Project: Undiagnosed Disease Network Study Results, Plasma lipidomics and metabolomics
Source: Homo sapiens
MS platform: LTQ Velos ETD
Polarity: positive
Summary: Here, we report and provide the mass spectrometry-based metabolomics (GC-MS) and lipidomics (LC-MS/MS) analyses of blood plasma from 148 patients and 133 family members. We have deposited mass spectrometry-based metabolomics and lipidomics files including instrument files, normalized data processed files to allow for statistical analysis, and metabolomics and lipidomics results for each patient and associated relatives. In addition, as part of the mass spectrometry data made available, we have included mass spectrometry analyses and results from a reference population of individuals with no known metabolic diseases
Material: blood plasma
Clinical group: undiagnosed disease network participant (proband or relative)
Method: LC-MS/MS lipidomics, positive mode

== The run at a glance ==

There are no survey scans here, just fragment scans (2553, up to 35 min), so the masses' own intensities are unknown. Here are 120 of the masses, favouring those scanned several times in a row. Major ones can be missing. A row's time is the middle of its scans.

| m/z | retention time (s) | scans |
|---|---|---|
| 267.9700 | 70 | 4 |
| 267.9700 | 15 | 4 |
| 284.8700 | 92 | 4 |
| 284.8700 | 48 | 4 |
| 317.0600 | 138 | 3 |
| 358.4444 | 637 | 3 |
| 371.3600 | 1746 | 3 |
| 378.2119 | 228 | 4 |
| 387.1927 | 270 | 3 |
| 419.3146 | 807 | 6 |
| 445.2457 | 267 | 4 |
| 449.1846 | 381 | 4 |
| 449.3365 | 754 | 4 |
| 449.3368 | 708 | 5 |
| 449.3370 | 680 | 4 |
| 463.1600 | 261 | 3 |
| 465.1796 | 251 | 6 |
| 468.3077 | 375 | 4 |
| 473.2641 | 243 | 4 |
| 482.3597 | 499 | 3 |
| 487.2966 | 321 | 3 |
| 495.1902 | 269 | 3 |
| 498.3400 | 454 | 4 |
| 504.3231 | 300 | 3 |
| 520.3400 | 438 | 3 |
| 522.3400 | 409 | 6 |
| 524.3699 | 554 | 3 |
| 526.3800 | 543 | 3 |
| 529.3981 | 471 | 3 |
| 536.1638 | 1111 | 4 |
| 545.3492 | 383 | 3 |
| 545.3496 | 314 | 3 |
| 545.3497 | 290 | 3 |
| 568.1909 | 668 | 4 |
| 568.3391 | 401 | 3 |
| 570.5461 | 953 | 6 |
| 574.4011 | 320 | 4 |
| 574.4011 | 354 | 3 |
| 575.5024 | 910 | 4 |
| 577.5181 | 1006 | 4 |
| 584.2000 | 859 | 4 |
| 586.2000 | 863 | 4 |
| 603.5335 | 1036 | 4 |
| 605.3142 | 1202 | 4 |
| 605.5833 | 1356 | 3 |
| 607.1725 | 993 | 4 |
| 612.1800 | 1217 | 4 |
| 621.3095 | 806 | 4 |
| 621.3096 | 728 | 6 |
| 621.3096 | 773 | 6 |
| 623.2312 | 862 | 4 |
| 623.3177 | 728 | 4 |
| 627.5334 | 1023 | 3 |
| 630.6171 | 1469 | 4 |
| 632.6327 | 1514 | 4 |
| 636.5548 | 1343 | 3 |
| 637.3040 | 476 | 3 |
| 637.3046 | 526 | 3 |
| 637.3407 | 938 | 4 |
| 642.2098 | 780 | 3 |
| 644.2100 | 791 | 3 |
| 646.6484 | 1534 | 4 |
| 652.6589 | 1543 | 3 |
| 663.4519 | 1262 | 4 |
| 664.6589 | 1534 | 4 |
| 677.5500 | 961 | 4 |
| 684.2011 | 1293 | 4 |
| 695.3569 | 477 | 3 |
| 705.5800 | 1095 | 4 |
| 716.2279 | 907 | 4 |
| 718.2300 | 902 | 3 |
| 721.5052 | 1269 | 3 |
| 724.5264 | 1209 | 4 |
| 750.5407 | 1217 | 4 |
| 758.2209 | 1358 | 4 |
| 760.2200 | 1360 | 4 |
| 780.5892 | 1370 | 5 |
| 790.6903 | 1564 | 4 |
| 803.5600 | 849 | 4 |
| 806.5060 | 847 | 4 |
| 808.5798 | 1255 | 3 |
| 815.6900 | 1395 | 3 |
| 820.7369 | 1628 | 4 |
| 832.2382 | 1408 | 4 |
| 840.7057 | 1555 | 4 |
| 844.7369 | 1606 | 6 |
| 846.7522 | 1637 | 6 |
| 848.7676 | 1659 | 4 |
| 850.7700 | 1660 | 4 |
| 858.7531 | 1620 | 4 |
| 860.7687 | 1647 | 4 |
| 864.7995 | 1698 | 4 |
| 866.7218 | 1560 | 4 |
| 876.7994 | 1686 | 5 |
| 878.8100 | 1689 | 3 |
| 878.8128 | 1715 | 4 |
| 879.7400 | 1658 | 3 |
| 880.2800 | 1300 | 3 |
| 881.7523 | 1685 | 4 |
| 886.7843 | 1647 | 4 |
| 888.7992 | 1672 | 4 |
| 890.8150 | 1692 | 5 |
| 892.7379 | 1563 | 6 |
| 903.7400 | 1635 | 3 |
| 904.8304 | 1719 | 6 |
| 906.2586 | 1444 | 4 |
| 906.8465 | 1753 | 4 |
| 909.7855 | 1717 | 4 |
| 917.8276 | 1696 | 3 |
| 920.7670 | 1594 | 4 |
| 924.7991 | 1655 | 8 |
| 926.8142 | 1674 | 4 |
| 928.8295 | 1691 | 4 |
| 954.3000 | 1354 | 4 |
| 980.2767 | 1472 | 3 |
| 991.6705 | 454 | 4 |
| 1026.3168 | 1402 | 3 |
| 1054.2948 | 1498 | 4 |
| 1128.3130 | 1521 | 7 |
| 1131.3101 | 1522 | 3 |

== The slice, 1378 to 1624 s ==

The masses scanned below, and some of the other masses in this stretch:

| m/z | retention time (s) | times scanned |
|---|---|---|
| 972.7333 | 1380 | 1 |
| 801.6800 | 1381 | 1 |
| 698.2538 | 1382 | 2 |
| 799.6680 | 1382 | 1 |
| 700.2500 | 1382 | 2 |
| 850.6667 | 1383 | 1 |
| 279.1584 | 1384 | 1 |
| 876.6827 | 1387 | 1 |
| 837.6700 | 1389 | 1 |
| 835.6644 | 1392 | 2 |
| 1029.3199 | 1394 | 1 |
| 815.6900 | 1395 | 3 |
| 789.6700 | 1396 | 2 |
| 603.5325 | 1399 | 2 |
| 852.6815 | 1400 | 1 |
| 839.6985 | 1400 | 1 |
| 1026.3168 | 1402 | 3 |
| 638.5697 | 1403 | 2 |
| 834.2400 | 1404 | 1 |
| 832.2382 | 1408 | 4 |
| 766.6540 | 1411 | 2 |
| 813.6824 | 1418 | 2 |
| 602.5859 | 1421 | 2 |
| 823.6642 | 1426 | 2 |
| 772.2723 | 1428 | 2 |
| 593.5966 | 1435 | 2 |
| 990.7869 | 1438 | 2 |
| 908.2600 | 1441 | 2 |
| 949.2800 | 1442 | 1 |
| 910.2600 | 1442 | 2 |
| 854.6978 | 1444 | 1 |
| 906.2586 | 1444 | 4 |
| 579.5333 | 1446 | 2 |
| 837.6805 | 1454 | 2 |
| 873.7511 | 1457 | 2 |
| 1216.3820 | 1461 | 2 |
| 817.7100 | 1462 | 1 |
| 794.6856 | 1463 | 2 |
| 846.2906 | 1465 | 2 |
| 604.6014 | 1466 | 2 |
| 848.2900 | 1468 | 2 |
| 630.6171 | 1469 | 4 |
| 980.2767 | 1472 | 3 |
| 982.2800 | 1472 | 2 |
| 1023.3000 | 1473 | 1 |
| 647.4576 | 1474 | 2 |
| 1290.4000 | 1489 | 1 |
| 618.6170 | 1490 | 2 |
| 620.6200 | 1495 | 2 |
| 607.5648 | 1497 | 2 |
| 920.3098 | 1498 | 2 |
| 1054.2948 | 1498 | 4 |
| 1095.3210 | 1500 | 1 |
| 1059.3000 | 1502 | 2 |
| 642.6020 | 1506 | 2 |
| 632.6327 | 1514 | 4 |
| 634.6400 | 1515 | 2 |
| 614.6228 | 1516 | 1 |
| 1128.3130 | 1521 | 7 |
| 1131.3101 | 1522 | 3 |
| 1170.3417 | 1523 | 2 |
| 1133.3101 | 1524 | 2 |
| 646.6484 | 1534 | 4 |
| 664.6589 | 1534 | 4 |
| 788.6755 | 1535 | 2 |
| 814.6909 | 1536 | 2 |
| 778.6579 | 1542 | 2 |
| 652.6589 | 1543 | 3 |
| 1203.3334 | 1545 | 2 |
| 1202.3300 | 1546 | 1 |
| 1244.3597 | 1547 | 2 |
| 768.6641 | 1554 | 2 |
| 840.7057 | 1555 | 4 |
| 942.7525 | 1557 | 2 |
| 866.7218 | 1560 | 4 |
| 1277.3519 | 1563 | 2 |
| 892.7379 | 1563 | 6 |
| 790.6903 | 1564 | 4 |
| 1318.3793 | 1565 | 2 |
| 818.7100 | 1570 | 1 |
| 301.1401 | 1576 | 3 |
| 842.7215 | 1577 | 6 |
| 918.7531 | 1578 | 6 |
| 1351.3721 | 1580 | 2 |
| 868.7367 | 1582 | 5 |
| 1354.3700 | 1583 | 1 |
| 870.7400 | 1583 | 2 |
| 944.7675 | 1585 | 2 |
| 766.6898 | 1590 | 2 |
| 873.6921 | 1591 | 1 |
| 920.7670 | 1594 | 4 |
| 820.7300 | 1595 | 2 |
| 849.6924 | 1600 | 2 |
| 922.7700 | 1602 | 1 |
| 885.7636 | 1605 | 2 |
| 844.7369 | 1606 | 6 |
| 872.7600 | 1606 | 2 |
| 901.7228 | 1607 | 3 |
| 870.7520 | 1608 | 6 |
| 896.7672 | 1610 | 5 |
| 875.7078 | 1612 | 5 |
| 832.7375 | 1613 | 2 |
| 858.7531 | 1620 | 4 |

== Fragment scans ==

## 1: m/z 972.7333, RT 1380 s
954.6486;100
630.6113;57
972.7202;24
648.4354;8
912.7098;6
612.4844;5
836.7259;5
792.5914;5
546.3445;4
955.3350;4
Fragment formulas: 912.7098 C52H98NO11+, 612.4844 C35H66NO7+. Ion formula probably C54H102NO13+. Much of the strong signal is not assigned to this ion.

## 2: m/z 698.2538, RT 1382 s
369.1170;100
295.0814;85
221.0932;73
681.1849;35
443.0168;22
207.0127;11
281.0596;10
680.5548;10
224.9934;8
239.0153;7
Likely siloxane background ion. This scan alone may not settle the call. (p = 0.93)

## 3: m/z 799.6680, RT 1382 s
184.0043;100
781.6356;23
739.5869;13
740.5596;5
Composition C46H92N2O6P+; not identified further. This scan alone may not settle the call.

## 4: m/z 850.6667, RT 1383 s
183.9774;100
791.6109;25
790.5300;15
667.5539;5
Composition C50H93NO7P+; not identified further. This scan alone may not settle the call. (p = 0.94)

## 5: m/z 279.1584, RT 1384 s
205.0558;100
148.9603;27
Ion formula probably C16H23O4+. Much of the strong signal is not assigned to this ion.

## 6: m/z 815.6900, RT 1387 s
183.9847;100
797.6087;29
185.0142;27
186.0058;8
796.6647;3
Ion formula probably C47H94N2O6P+. What was isolated is the M+2 isotope of that ion.

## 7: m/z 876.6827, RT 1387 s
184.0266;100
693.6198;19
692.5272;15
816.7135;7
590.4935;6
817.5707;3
Ion formula probably C52H95NO7P+. This scan alone may not settle the call.

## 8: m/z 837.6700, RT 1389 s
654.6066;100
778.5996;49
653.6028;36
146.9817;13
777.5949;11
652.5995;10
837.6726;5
A weak lead: SM 42:2;O2, C47H93N2O6P, [M+Na]+. What was isolated is the M+2 isotope of that ion. (p = 0.61)

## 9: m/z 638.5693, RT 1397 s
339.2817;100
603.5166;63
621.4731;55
Ion formula probably C39H76NO5+. This scan alone may not settle the call. Much of the strong signal is not assigned to this ion.

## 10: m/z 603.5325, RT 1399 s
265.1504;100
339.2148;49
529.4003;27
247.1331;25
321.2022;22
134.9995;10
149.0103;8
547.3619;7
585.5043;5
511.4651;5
Composition C39H71O4+; not identified further. This scan alone may not settle the call. Much of the strong signal is not assigned to this ion.

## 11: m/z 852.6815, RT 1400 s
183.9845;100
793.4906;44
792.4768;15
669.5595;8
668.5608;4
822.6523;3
Ion formula probably C50H95NO7P+. This scan alone may not settle the call. Much of the strong signal is not assigned to this ion.

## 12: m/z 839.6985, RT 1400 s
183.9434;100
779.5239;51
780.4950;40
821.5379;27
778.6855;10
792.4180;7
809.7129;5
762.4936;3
Ion formula probably C49H96N2O6P+. This scan alone may not settle the call. Much of the strong signal is not assigned to this ion.

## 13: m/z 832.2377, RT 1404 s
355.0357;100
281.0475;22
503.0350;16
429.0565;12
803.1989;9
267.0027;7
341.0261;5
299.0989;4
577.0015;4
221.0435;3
Likely siloxane background ion. This scan alone may not settle the call. (p = 0.93)

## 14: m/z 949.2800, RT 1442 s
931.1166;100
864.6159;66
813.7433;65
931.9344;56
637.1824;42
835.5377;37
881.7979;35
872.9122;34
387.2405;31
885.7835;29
Ion formula probably C40H53O26+. Much of the strong signal is not assigned to this ion.

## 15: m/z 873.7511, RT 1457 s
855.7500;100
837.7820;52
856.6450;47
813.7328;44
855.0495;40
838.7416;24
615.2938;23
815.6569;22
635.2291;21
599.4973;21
Precursor loses C2H4O2 to 813.7328.

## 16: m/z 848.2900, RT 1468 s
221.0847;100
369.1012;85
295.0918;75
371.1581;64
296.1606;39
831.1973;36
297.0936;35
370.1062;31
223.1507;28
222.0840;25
Likely siloxane background ion. This scan alone may not settle the call. (p = 0.93)

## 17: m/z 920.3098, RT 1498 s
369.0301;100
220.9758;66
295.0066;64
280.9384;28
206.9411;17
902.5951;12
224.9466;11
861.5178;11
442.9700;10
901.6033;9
Likely siloxane background ion. This scan alone may not settle the call. (p = 0.93)

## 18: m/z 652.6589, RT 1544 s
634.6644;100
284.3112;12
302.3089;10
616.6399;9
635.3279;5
Composition C42H86NO3+; not identified further. This scan alone may not settle the call. Much of the strong signal is not assigned to this ion.

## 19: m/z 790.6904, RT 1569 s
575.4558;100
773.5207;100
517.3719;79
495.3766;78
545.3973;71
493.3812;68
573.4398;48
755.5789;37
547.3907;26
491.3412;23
Ion formula probably C49H92NO6+. Much of the strong signal is not assigned to this ion.

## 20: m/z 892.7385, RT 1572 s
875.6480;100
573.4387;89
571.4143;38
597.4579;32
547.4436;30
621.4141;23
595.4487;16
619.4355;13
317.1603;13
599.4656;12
Ion formula probably C57H98NO6+. Much of the strong signal is not assigned to this ion.

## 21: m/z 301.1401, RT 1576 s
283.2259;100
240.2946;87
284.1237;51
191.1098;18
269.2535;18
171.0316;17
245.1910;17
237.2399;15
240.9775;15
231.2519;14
Ion formula probably C16H22NaO4+. This scan alone may not settle the call.

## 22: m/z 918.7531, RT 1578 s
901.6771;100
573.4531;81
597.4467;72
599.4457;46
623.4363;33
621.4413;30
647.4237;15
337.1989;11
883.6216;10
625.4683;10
Ion formula probably C59H100NO6+.

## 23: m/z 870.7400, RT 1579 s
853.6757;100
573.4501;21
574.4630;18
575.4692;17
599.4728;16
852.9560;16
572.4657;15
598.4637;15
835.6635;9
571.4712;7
Ion formula probably C55H98NO6+. What was isolated is the M+2 isotope of that ion.

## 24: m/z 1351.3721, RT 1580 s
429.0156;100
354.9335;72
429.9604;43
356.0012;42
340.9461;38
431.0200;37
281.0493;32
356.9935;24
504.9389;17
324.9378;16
Likely siloxane background ion. This scan alone may not settle the call. (p = 0.93)

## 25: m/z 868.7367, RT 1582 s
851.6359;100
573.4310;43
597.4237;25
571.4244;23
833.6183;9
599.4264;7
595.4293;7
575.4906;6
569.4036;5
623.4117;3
Ion formula probably C55H98NO6+. This scan alone may not settle the call. Much of the strong signal is not assigned to this ion.

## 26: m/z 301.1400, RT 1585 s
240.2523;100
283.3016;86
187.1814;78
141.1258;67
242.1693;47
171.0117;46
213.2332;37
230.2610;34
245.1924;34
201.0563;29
Ion formula probably C16H22NaO4+. This scan alone may not settle the call.

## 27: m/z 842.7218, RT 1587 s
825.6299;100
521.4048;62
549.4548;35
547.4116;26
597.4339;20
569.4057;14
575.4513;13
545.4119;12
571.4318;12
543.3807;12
Ion formula probably C53H96NO6+. Much of the strong signal is not assigned to this ion.

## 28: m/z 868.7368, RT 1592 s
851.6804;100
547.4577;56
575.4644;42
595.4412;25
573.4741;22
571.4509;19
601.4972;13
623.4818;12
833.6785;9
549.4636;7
Ion formula probably C55H98NO6+. Much of the strong signal is not assigned to this ion.

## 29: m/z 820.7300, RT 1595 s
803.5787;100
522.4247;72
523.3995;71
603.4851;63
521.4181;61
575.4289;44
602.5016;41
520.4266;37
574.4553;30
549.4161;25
Ion formula probably C51H96NO6+. What was isolated is the M+2 isotope of that ion.

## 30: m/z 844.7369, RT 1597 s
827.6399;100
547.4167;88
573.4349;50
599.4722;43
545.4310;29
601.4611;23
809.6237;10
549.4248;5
Ion formula probably C53H98NO6+. Much of the strong signal is not assigned to this ion.

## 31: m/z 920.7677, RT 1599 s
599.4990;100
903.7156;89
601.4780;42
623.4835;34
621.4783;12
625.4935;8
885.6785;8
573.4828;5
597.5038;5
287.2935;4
Ion formula probably C59H102NO6+.

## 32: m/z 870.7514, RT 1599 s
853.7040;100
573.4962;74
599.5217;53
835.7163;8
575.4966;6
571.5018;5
Fragments: 835.7163 C55H95O5+, 599.5217 C36H71O6+. Ion formula probably C55H100NO6+. (p = 0.58)

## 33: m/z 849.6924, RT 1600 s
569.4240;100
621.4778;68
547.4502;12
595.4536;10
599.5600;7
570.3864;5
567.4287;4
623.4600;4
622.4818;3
Composition C53H94NaO6+; not identified further. This scan alone may not settle the call.

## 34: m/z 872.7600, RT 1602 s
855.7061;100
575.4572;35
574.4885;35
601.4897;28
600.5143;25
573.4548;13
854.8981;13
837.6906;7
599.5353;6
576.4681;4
Ion formula probably C55H100NO6+. What was isolated is the M+2 isotope of that ion.

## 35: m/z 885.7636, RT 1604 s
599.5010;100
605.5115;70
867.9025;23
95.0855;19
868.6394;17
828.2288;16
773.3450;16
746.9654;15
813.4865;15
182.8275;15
Ion formula probably C55H101N2O6+. Another ion of the same compound would help confirm this.

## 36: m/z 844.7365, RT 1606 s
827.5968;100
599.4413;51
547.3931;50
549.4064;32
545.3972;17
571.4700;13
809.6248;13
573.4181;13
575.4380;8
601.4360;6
Composition C53H98NO6+; not identified further. This scan alone may not settle the call. Much of the strong signal is not assigned to this ion.

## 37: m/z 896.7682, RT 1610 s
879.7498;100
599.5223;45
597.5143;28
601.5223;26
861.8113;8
Ion formula probably C57H102NO6+.

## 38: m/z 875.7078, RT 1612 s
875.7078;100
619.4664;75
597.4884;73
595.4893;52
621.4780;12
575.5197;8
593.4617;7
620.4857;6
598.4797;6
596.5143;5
Composition C55H96NaO6+; not identified further. This scan alone may not settle the call. (p = 0.96)

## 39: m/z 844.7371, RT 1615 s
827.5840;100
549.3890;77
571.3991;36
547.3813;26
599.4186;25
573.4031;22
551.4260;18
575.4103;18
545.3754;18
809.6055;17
Composition C53H98NO6+; not identified further. This scan alone may not settle the call. Much of the strong signal is not assigned to this ion.

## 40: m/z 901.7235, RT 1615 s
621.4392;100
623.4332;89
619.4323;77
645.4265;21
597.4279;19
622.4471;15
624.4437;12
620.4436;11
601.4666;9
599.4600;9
Composition C57H98NaO6+; not identified further. This scan alone may not settle the call.

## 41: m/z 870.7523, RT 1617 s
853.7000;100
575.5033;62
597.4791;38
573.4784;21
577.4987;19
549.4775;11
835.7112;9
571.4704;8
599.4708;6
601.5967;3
Fragment formulas: 575.5033 C37H67O4+, 571.4704 C37H63O4+. Composition C55H100NO6+; not identified further.

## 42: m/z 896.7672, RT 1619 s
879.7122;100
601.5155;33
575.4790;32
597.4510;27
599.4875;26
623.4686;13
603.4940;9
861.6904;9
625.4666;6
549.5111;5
Composition C57H102NO6+; not identified further. Much of the strong signal is not assigned to this ion.

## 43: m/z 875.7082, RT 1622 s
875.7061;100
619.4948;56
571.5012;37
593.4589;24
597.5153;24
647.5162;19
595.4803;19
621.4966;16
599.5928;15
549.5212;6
Ion formula probably C55H96NaO6+. This scan alone may not settle the call.

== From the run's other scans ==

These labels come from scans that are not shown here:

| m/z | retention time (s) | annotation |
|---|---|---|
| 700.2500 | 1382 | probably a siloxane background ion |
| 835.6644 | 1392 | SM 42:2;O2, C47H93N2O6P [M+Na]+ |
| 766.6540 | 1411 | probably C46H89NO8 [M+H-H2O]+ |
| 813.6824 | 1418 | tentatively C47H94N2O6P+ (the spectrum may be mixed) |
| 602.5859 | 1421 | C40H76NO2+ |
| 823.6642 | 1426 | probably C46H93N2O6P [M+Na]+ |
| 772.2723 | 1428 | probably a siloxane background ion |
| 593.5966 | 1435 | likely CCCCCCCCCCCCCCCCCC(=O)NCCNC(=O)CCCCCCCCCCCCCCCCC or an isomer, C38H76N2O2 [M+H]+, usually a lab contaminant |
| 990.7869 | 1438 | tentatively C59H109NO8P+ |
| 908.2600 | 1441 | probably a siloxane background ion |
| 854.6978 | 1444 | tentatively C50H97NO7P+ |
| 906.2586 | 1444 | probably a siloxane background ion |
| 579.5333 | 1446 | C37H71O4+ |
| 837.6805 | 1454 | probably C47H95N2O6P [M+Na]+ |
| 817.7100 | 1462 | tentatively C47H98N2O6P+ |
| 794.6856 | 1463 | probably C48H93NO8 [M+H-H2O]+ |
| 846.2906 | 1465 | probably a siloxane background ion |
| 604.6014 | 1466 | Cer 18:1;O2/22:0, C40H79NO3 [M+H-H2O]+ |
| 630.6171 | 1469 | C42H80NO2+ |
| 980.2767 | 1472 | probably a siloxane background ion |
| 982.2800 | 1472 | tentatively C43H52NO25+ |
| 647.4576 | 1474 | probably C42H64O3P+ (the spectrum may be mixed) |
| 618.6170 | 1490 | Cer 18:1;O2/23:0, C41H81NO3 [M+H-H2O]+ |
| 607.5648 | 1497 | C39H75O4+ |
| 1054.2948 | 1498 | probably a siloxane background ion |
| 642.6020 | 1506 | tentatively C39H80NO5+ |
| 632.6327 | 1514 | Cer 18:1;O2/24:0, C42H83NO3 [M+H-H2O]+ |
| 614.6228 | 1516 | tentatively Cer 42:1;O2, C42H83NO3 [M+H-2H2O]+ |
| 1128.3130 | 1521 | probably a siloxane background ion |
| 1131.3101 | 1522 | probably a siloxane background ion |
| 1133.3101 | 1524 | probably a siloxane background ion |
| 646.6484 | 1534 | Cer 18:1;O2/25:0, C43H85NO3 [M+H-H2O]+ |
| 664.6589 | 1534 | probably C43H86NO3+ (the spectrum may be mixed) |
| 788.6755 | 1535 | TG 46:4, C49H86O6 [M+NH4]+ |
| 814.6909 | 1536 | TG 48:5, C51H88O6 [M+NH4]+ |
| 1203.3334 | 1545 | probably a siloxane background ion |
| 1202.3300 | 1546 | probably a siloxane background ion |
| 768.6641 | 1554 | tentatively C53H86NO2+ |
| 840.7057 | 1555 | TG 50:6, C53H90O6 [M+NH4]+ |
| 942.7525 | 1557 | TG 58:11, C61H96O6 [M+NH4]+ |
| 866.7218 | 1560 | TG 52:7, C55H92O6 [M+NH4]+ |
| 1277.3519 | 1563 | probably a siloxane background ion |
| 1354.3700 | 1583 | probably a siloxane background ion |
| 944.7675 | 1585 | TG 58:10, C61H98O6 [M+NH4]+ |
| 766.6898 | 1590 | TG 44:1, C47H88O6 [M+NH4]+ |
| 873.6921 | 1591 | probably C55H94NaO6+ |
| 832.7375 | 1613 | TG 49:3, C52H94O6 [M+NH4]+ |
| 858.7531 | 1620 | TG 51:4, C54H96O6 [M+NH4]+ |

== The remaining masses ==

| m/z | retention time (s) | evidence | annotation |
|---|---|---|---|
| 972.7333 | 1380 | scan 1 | tentatively C54H102NO13+ (the spectrum may be mixed) |
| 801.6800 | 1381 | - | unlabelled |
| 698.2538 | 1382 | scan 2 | probably a siloxane background ion |
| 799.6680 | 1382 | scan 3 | probably C46H92N2O6P+ |
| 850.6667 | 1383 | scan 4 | probably C50H93NO7P+ |
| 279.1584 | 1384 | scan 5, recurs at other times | tentatively C16H23O4+ (the spectrum may be mixed) (perhaps background, or a peak's tail) |
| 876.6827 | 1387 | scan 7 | tentatively C52H95NO7P+ |
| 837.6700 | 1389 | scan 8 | perhaps an isotope peak of C47H93N2NaO6P+ |
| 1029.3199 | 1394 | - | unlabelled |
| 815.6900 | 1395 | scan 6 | perhaps an isotope peak of C47H94N2O6P+ |
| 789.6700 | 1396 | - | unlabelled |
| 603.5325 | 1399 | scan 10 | probably C39H71O4+ (the spectrum may be mixed) |
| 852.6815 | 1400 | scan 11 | tentatively C50H95NO7P+ (the spectrum may be mixed) |
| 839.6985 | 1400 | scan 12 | tentatively C49H96N2O6P+ (the spectrum may be mixed) |
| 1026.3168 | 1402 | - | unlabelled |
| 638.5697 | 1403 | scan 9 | tentatively C39H76NO5+ (the spectrum may be mixed) |
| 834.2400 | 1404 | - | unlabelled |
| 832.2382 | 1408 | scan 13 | probably a siloxane background ion |
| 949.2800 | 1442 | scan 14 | tentatively C40H53O26+ (the spectrum may be mixed) |
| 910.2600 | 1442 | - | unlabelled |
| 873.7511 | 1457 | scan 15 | unlabelled |
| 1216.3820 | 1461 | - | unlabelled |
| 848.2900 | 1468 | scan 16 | probably a siloxane background ion |
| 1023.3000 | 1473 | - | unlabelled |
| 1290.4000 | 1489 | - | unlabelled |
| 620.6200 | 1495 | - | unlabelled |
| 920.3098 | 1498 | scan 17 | probably a siloxane background ion |
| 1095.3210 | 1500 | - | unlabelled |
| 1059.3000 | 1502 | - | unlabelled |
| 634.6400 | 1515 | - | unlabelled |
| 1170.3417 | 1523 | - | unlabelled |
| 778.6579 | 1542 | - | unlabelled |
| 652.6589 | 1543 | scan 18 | probably C42H86NO3+ (the spectrum may be mixed) |
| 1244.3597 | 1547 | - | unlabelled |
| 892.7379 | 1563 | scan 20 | tentatively C57H98NO6+ (the spectrum may be mixed) |
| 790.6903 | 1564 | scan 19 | tentatively C49H92NO6+ (the spectrum may be mixed) |
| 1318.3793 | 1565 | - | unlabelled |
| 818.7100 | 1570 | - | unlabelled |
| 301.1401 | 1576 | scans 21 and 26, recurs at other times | tentatively C16H22NaO4+ (perhaps background, or a peak's tail) |
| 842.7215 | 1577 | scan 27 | tentatively C53H96NO6+ (the spectrum may be mixed) |
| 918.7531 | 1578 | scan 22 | tentatively C59H100NO6+ |
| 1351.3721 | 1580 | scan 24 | probably a siloxane background ion |
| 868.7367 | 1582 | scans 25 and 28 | tentatively C55H98NO6+ (the spectrum may be mixed) |
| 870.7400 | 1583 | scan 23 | perhaps an isotope peak of C55H98NO6+ |
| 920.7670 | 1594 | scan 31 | tentatively C59H102NO6+ |
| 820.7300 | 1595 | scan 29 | perhaps an isotope peak of C51H96NO6+ |
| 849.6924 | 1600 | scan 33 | probably C53H94NaO6+ |
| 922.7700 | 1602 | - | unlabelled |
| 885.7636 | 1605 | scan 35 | tentatively C55H101N2O6+ |
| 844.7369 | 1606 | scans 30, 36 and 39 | tentatively C53H98NO6+ (the spectrum may be mixed) |
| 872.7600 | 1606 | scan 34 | perhaps an isotope peak of C55H100NO6+ |
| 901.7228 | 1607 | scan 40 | probably C57H98NaO6+ |
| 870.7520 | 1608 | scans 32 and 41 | tentatively C55H100NO6+ |
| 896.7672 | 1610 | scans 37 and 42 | tentatively C57H102NO6+ |
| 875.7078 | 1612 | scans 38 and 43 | probably C55H96NaO6+ |